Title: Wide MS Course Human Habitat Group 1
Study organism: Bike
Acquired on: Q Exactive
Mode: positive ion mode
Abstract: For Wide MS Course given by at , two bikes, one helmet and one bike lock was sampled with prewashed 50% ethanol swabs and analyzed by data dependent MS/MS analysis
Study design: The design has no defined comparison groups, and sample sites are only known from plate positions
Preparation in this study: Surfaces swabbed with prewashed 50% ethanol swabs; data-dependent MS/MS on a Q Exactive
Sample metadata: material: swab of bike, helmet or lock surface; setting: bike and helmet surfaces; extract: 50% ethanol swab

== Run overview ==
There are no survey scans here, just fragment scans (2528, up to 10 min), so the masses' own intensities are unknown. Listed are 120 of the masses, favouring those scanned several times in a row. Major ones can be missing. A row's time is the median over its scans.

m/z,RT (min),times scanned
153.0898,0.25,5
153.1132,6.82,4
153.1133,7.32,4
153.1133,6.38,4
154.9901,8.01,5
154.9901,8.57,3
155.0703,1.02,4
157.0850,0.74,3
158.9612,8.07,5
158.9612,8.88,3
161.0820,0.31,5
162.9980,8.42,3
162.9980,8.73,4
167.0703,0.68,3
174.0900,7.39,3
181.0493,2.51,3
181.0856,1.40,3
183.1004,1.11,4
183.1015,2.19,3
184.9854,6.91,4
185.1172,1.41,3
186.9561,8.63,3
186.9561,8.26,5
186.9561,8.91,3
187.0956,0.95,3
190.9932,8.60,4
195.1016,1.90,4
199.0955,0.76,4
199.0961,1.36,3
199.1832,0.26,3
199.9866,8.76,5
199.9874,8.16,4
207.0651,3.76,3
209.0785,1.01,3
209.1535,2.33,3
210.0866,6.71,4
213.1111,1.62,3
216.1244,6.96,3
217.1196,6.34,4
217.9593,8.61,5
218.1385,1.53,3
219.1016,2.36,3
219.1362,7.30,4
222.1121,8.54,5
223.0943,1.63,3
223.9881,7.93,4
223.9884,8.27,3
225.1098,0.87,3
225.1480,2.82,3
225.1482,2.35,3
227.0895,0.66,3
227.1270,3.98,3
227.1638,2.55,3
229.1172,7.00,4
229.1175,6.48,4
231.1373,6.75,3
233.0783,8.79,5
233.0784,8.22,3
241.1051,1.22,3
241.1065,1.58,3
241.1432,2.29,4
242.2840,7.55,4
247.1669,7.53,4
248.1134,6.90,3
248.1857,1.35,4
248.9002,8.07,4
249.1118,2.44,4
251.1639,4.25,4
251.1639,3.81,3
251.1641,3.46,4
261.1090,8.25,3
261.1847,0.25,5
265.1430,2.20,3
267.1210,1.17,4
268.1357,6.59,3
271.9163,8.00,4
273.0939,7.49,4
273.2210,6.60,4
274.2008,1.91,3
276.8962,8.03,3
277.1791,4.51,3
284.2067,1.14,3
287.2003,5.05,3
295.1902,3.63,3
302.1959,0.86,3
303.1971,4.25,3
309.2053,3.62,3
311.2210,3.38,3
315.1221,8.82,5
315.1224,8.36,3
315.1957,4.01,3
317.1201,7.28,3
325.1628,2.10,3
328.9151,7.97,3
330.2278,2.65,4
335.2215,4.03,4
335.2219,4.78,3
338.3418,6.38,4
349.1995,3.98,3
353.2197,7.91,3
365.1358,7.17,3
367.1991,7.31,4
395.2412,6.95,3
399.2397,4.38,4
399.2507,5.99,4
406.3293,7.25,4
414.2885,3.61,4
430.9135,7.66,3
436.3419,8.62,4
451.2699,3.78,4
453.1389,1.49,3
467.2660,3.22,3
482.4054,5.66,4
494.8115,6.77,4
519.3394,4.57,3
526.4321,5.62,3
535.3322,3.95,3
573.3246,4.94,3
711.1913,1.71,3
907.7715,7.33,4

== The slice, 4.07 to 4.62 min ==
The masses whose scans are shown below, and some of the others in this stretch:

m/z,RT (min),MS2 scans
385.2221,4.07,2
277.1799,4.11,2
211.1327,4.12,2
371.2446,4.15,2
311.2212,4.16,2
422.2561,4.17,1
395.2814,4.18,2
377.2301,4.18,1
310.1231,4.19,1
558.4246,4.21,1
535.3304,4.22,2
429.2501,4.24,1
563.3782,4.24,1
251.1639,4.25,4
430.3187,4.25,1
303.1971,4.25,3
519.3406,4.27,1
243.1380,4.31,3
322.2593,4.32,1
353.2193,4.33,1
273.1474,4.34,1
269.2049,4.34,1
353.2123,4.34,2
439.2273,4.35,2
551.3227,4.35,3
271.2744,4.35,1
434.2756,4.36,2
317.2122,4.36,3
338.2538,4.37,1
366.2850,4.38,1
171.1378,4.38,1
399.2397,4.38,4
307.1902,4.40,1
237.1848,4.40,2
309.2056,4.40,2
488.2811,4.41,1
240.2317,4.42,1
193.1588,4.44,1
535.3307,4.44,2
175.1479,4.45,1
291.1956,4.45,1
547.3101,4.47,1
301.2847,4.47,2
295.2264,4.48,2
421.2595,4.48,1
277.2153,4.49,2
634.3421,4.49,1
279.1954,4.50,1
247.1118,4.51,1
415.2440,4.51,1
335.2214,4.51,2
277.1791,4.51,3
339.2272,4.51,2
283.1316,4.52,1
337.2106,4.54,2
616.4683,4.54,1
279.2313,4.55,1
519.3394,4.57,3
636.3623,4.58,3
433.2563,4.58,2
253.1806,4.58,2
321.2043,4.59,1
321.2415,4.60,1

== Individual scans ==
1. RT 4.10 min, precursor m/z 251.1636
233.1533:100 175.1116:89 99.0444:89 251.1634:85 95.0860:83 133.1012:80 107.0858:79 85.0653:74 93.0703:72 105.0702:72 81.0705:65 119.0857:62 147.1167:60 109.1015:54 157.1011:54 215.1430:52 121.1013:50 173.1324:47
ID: C15H23O3+; most likely C15H22O3 as [M+H]+. No structure assigned.
Peaks:
m/z 251.1634 C15H23O3+ precursor
m/z 233.1533 C15H21O2+
m/z 215.1430 C15H19O+
m/z 175.1116 C12H15O+
m/z 173.1324 C13H17+
m/z 157.1011 C12H13+
m/z 147.1167 C11H15+
m/z 119.0857 C9H11+
m/z 109.1015 C8H13+
m/z 107.0858 C8H11+
m/z 105.0702 C8H9+
m/z 99.0444 C5H7O2+
m/z 95.0860 C7H11+
m/z 93.0703 C7H9+
m/z 85.0653 C5H9O+
m/z 81.0705 C6H9+

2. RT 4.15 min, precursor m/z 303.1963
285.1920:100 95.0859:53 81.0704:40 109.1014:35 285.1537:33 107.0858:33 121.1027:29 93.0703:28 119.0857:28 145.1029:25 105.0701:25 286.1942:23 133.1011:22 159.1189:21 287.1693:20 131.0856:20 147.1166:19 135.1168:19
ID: By mass alone: 147.1166 C11H15+, 135.1168 C10H15+, 131.0856 C10H11+, 119.0857 C9H11+, 109.1014 C8H13+, 107.0858 C8H11+, 105.0701 C8H9+, 95.0859 C7H11+, 93.0703 C7H9+, 81.0704 C6H9+.

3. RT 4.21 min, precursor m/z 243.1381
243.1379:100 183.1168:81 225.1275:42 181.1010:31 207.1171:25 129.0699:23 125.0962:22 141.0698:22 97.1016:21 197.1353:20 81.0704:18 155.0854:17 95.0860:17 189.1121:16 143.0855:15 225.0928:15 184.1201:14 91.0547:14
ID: Composition C16H19O2+; not identified further.
Peaks:
m/z 243.1379 C16H19O2+ precursor
m/z 225.1275 C16H17O+
m/z 207.1171 C16H15+
m/z 183.1168 C14H15+
m/z 181.1010 C14H13+
m/z 155.0854 C12H11+
m/z 143.0855 C11H11+
m/z 141.0698 C11H9+
m/z 129.0699 C10H9+
m/z 97.1016 C7H13+
m/z 95.0860 C7H11+
m/z 91.0547 C7H7+
m/z 81.0704 C6H9+

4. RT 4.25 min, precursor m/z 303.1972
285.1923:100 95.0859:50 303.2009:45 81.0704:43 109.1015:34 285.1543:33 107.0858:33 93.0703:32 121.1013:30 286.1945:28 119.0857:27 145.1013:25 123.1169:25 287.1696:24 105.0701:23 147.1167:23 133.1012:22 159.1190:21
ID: By mass alone: 147.1167 C11H15+, 145.1013 C11H13+, 123.1169 C9H15+, 119.0857 C9H11+, 109.1015 C8H13+, 107.0858 C8H11+, 105.0701 C8H9+, 95.0859 C7H11+, 93.0703 C7H9+, 81.0704 C6H9+.

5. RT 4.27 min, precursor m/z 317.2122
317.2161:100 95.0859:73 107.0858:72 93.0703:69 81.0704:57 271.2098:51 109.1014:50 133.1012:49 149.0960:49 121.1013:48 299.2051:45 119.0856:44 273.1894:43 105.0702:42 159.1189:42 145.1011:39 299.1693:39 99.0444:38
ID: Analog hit: FA 18:4;O | [M+H-H2O]+ | delta +42.0106 | +C2H2O. 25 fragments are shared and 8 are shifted. Ion formula C20H29O3+. The link is tentative.
Peaks:
m/z 145.1011 C11H13+
m/z 119.0856 C9H11+
m/z 109.1014 C8H13+
m/z 107.0858 C8H11+
m/z 105.0702 C8H9+
m/z 99.0444 C5H7O2+
m/z 95.0859 C7H11+
m/z 93.0703 C7H9+
m/z 81.0704 C6H9+

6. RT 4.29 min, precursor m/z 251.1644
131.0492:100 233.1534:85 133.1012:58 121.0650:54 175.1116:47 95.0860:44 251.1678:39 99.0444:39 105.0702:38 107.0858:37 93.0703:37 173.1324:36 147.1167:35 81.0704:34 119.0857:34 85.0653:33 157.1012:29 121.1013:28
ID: Composition C15H23O3+; not identified further.
Peaks:
m/z 233.1534 C15H21O2+
m/z 175.1116 C12H15O+
m/z 173.1324 C13H17+
m/z 157.1012 C12H13+
m/z 147.1167 C11H15+
m/z 131.0492 C9H7O+
m/z 121.0650 C8H9O+
m/z 119.0857 C9H11+
m/z 107.0858 C8H11+
m/z 105.0702 C8H9+
m/z 99.0444 C5H7O2+
m/z 95.0860 C7H11+
m/z 93.0703 C7H9+
m/z 85.0653 C5H9O+
m/z 81.0704 C6H9+

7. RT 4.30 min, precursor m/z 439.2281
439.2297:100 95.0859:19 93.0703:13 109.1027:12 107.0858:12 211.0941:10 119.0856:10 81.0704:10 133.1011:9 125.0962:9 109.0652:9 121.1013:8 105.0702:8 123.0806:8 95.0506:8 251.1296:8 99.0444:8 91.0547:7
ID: By mass alone: 119.0856 C9H11+, 109.0652 C7H9O+, 107.0858 C8H11+, 105.0702 C8H9+, 99.0444 C5H7O2+, 95.0859 C7H11+, 93.0703 C7H9+, 91.0547 C7H7+, 81.0704 C6H9+.

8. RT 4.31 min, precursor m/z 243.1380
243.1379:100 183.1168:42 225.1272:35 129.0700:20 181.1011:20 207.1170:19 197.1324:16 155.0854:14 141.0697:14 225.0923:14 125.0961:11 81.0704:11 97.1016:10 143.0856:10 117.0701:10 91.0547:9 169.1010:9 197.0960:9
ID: Composition C16H19O2+; not identified further.
Peaks:
m/z 243.1379 C16H19O2+ precursor
m/z 225.1272 C16H17O+
m/z 207.1170 C16H15+
m/z 197.1324 C15H17+
m/z 197.0960 C14H13O+
m/z 183.1168 C14H15+
m/z 181.1011 C14H13+
m/z 169.1010 C13H13+
m/z 155.0854 C12H11+
m/z 143.0856 C11H11+
m/z 141.0697 C11H9+
m/z 129.0700 C10H9+
m/z 117.0701 C9H9+
m/z 97.1016 C7H13+
m/z 91.0547 C7H7+
m/z 81.0704 C6H9+

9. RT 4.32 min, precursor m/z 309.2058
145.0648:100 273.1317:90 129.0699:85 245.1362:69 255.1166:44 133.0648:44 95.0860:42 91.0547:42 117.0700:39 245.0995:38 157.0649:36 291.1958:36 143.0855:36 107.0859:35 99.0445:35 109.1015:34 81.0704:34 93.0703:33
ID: Composition C18H29O4+; not identified further. This scan alone may not settle the call.
Peaks:
m/z 291.1958 C18H27O3+
m/z 157.0649 C11H9O+
m/z 145.0648 C10H9O+
m/z 143.0855 C11H11+
m/z 133.0648 C9H9O+
m/z 129.0699 C10H9+
m/z 117.0700 C9H9+
m/z 109.1015 C8H13+
m/z 107.0859 C8H11+
m/z 99.0445 C5H7O2+
m/z 95.0860 C7H11+
m/z 93.0703 C7H9+
m/z 91.0547 C7H7+
m/z 81.0704 C6H9+

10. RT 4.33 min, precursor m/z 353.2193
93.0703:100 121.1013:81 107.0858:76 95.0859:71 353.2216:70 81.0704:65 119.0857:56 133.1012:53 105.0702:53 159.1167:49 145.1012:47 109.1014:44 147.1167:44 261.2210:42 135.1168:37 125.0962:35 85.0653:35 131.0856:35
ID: By mass alone: 159.1167 C12H15+, 147.1167 C11H15+, 145.1012 C11H13+, 135.1168 C10H15+, 131.0856 C10H11+, 119.0857 C9H11+, 109.1014 C8H13+, 107.0858 C8H11+, 105.0702 C8H9+, 95.0859 C7H11+, 93.0703 C7H9+, 85.0653 C5H9O+, 81.0704 C6H9+.

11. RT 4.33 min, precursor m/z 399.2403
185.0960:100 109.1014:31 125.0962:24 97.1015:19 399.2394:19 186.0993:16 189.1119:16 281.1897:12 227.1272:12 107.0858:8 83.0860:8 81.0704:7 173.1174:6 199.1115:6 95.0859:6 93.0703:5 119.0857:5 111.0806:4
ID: By mass alone: 173.1174 C9H17O3+, 109.1014 C8H13+, 107.0858 C8H11+, 97.1015 C7H13+, 95.0859 C7H11+, 93.0703 C7H9+, 83.0860 C6H11+, 81.0704 C6H9+.

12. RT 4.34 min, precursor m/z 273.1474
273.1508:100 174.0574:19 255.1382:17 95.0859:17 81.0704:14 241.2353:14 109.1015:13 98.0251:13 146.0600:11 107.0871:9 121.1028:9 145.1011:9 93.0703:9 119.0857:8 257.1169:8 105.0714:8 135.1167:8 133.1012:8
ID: Neutral losses: H2O to 255.1382. By mass alone: 145.1011 C11H13+, 135.1167 C10H15+, 119.0857 C9H11+, 109.1015 C8H13+, 95.0859 C7H11+, 93.0703 C7H9+, 81.0704 C6H9+.

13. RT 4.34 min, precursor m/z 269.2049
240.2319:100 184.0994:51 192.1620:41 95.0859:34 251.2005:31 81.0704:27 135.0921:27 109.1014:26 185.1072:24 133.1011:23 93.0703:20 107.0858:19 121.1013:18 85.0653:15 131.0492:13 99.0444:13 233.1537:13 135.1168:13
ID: By mass alone: 135.1168 C10H15+, 109.1014 C8H13+, 107.0858 C8H11+, 95.0859 C7H11+, 93.0703 C7H9+, 81.0704 C6H9+.

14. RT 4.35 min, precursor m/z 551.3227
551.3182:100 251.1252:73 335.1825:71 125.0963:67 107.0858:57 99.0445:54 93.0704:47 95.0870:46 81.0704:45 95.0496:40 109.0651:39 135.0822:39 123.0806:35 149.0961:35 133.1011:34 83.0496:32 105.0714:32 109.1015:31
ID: By mass alone: 109.1015 C8H13+, 109.0651 C7H9O+, 107.0858 C8H11+, 99.0445 C5H7O2+, 95.0496 C6H7O+, 93.0704 C7H9+, 83.0496 C5H7O+, 81.0704 C6H9+.

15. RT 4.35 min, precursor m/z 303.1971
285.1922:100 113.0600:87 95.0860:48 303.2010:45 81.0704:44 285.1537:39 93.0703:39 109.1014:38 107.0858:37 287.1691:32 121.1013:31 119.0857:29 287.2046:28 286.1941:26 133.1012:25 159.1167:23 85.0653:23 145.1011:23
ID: By mass alone: 159.1167 C12H15+, 145.1011 C11H13+, 119.0857 C9H11+, 113.0600 C6H9O2+, 109.1014 C8H13+, 107.0858 C8H11+, 95.0860 C7H11+, 93.0703 C7H9+, 85.0653 C5H9O+, 81.0704 C6H9+.

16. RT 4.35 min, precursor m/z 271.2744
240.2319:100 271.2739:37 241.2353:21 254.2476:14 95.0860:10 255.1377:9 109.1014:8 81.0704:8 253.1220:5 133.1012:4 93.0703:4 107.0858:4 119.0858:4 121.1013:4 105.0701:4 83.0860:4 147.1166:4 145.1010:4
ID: C16H35N2O+; most likely C16H34N2O as [M+H]+. No structure assigned.
Peaks:
m/z 271.2739 C16H35N2O+ precursor
m/z 254.2476 C16H32NO+
m/z 240.2319 C15H30NO+
m/z 109.1014 C8H13+
m/z 95.0860 C7H11+
m/z 93.0703 C7H9+
m/z 81.0704 C6H9+
Ranked candidates for C16H34N2O [M+H]+:
N-[3-(methylamino)propyl]dodecanamide, CCCCCCCCCCCC(=O)NCCCNC, p=0.25
other, p=0.75

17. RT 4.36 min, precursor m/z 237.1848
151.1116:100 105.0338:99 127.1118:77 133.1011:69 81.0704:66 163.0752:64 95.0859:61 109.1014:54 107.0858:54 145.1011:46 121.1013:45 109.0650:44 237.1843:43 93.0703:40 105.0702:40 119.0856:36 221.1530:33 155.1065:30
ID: Composition C15H25O2+; not identified further.
Peaks:
m/z 237.1843 C15H25O2+ precursor
m/z 221.1530 C14H21O2+
m/z 155.1065 C9H15O2+
m/z 151.1116 C10H15O+
m/z 127.1118 C8H15O+
m/z 119.0856 C9H11+
m/z 109.1014 C8H13+
m/z 109.0650 C7H9O+
m/z 107.0858 C8H11+
m/z 105.0702 C8H9+
m/z 105.0338 C7H5O+
m/z 95.0859 C7H11+
m/z 93.0703 C7H9+
m/z 81.0704 C6H9+

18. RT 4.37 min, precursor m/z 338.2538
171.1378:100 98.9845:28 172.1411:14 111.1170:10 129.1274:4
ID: C16H36NO6+; most likely C16H32O6 as [M+NH4]+. No structure assigned. This scan alone may not settle the call.
Peaks:
m/z 171.1378 C10H19O2+
m/z 129.1274 C8H17O+
m/z 111.1170 C8H15+
Ranked candidates for C16H32O6 [M+NH4]+:
[3-(2,3-dihydroxypropoxy)-2-hydroxypropyl] decanoate, CCCCCCCCCC(=O)OCC(O)COCC(O)CO, p=0.38
[2-(2,3-dihydroxypropoxy)-3-hydroxypropyl] decanoate, CCCCCCCCCC(=O)OCC(CO)OCC(O)CO, p=0.03
other, p=0.59

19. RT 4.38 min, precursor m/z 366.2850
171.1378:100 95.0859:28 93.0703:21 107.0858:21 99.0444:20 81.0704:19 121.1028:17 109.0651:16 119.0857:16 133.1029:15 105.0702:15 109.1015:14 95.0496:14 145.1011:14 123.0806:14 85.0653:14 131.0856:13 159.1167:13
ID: Best ion formula, uncertain: C18H40NO6+. This scan alone may not settle the call.
Peaks:
m/z 171.1378 C10H19O2+
m/z 159.1167 C12H15+
m/z 145.1011 C11H13+
m/z 131.0856 C10H11+
m/z 119.0857 C9H11+
m/z 109.1015 C8H13+
m/z 109.0651 C7H9O+
m/z 107.0858 C8H11+
m/z 105.0702 C8H9+
m/z 99.0444 C5H7O2+
m/z 95.0859 C7H11+
m/z 95.0496 C6H7O+
m/z 93.0703 C7H9+
m/z 85.0653 C5H9O+
m/z 81.0704 C6H9+

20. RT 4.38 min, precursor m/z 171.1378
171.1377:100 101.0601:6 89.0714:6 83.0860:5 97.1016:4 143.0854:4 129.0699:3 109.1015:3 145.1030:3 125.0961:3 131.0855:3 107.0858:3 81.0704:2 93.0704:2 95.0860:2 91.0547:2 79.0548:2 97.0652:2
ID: C10H19O2+; most likely C10H18O2 as [M+H]+. No structure assigned.
Peaks:
m/z 171.1377 C10H19O2+ precursor
m/z 109.1015 C8H13+
m/z 107.0858 C8H11+
m/z 101.0601 C5H9O2+
m/z 97.1016 C7H13+
m/z 97.0652 C6H9O+
m/z 95.0860 C7H11+
m/z 93.0704 C7H9+
m/z 91.0547 C7H7+
m/z 83.0860 C6H11+
m/z 81.0704 C6H9+
m/z 79.0548 C6H7+

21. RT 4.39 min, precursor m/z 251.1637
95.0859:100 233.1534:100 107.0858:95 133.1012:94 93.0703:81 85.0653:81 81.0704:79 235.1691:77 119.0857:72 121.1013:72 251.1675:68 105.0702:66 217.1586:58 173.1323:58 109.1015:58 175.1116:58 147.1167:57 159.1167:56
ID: Level 3: related to the [M+H-H2O]+ ion of 5-hydroxyculmorin, CC1(C)C(O)CCC2(C)C3C(O)CC2(C)C(O)C31, with +O -H2 (+13.9793 Da). 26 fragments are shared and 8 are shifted. Ion formula C15H23O3+. The link is tentative.
Peaks:
m/z 233.1534 C15H21O2+
m/z 175.1116 C12H15O+
m/z 173.1323 C13H17+
m/z 159.1167 C12H15+
m/z 147.1167 C11H15+
m/z 119.0857 C9H11+
m/z 109.1015 C8H13+
m/z 107.0858 C8H11+
m/z 105.0702 C8H9+
m/z 95.0859 C7H11+
m/z 93.0703 C7H9+
m/z 85.0653 C5H9O+
m/z 81.0704 C6H9+

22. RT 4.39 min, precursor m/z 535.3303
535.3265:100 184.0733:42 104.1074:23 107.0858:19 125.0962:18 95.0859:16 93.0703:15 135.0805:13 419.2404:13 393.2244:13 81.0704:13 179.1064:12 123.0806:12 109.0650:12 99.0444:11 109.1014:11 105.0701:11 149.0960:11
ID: By mass alone: 109.1014 C8H13+, 109.0650 C7H9O+, 107.0858 C8H11+, 105.0701 C8H9+, 104.1074 C5H14NO+, 99.0444 C5H7O2+, 95.0859 C7H11+, 93.0703 C7H9+, 81.0704 C6H9+. Ranked ion formulas (unconfirmed): C28H47N4O4S+ 0.15.

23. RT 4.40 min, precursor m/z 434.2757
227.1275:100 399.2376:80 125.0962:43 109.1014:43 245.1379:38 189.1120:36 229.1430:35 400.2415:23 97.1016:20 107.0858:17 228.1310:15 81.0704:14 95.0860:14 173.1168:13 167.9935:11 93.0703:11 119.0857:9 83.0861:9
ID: C21H40NO8+; most likely C21H36O8 as [M+NH4]+. No structure assigned.
Peaks:
m/z 399.2376 C21H35O7+
m/z 245.1379 C12H21O5+
m/z 229.1430 C12H21O4+
m/z 227.1275 C12H19O4+
m/z 189.1120 C9H17O4+
m/z 173.1168 C9H17O3+
m/z 119.0857 C9H11+
m/z 109.1014 C8H13+
m/z 107.0858 C8H11+
m/z 97.1016 C7H13+
m/z 95.0860 C7H11+
m/z 93.0703 C7H9+
m/z 83.0861 C6H11+
m/z 81.0704 C6H9+

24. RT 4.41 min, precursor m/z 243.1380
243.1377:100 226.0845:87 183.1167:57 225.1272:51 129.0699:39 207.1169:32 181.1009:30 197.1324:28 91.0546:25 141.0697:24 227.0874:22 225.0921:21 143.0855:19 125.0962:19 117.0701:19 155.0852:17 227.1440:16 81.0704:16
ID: Composition C16H19O2+; not identified further.
Peaks:
m/z 243.1377 C16H19O2+ precursor
m/z 225.1272 C16H17O+
m/z 207.1169 C16H15+
m/z 197.1324 C15H17+
m/z 183.1167 C14H15+
m/z 181.1009 C14H13+
m/z 155.0852 C12H11+
m/z 143.0855 C11H11+
m/z 141.0697 C11H9+
m/z 129.0699 C10H9+
m/z 117.0701 C9H9+
m/z 91.0546 C7H7+
m/z 81.0704 C6H9+

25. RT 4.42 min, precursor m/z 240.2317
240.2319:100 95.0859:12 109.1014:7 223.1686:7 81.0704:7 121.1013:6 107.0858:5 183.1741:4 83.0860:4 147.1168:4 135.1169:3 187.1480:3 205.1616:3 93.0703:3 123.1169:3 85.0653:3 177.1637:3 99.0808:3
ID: Composition C15H30NO+; not identified further.
Peaks:
m/z 240.2319 C15H30NO+ precursor
m/z 183.1741 C12H23O+
m/z 177.1637 C13H21+
m/z 123.1169 C9H15+
m/z 109.1014 C8H13+
m/z 107.0858 C8H11+
m/z 99.0808 C6H11O+
m/z 95.0859 C7H11+
m/z 93.0703 C7H9+
m/z 85.0653 C5H9O+
m/z 83.0860 C6H11+
m/z 81.0704 C6H9+

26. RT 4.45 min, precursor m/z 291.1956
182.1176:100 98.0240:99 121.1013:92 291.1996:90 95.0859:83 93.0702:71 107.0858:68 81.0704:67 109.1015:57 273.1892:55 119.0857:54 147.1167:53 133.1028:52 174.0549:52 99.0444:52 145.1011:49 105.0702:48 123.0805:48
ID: By mass alone: 147.1167 C11H15+, 145.1011 C11H13+, 119.0857 C9H11+, 109.1015 C8H13+, 107.0858 C8H11+, 105.0702 C8H9+, 99.0444 C5H7O2+, 95.0859 C7H11+, 93.0702 C7H9+, 81.0704 C6H9+.

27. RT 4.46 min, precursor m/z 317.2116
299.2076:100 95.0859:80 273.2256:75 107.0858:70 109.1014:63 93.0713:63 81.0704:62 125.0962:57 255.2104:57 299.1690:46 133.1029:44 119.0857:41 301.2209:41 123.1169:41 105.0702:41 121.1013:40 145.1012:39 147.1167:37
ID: By mass alone: 147.1167 C11H15+, 145.1012 C11H13+, 123.1169 C9H15+, 119.0857 C9H11+, 109.1014 C8H13+, 107.0858 C8H11+, 105.0702 C8H9+, 95.0859 C7H11+, 81.0704 C6H9+.

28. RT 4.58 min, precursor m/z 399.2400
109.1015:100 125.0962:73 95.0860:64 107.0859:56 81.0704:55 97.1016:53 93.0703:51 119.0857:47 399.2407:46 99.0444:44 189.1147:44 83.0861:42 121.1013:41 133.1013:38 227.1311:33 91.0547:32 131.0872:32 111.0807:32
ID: Appears at about the same time as scan 23, and the two masses fit one molecule, C21H36O8, as [M+NH4]+ there and [M+H-H2O]+ here. Without that clue: By mass alone: 119.0857 C9H11+, 111.0807 C7H11O+, 109.1015 C8H13+, 107.0859 C8H11+, 99.0444 C5H7O2+, 97.1016 C7H13+, 95.0860 C7H11+, 93.0703 C7H9+, 91.0547 C7H7+, 83.0861 C6H11+, 81.0704 C6H9+.

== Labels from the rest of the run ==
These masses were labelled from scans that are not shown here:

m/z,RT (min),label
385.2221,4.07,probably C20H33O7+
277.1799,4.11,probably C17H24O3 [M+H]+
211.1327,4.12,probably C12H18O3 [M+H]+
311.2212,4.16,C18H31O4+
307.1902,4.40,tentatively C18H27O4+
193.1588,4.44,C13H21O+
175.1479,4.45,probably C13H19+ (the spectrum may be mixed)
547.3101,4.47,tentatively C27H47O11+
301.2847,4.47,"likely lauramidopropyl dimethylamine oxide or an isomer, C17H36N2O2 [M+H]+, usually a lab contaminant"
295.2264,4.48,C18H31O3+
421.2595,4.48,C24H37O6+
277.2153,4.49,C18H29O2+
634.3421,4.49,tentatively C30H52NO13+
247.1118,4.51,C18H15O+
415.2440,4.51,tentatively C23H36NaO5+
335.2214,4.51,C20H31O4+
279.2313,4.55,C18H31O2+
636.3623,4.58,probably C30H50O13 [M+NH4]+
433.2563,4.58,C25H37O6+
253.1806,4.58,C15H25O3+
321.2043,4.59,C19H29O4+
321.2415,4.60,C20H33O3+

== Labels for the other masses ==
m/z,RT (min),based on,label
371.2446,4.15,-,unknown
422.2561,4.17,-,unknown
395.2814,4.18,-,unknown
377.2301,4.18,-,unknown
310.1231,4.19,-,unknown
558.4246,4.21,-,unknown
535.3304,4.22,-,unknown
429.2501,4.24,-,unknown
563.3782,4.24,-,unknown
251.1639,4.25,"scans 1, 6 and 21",probably C15H22O3 [M+H]+
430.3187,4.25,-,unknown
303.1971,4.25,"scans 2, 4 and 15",unknown
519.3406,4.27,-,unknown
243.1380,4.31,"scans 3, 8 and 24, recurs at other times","C16H19O2+ (perhaps background, or a peak's tail)"
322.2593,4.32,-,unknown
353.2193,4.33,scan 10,unknown
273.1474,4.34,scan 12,unknown
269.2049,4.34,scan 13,unknown
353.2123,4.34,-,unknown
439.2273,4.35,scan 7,unknown
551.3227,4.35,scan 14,unknown
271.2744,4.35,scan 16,probably C16H34N2O [M+H]+
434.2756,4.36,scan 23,probably C21H36O8 [M+NH4]+
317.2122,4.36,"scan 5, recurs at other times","C20H29O3+ (perhaps background, or a peak's tail)"
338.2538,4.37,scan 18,probably C16H32O6 [M+NH4]+
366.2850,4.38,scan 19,tentatively C18H40NO6+
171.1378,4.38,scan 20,probably C10H18O2 [M+H]+
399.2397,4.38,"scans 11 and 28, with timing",probably [M+H-H2O]+ of the molecule that gives 434.2756 (C21H36O8)
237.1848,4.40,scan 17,C15H25O2+
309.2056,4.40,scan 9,probably C18H29O4+
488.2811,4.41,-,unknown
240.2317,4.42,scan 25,C15H30NO+
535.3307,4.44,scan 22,unknown
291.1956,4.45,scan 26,unknown
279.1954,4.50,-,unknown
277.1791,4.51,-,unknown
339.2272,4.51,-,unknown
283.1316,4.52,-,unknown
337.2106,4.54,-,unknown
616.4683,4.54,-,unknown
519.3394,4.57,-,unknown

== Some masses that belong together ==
- At 4.36 min, 2 masses probably come from one molecule, C21H36O8: 434.2756 [M+NH4]+ and 399.2397 [M+H-H2O]+.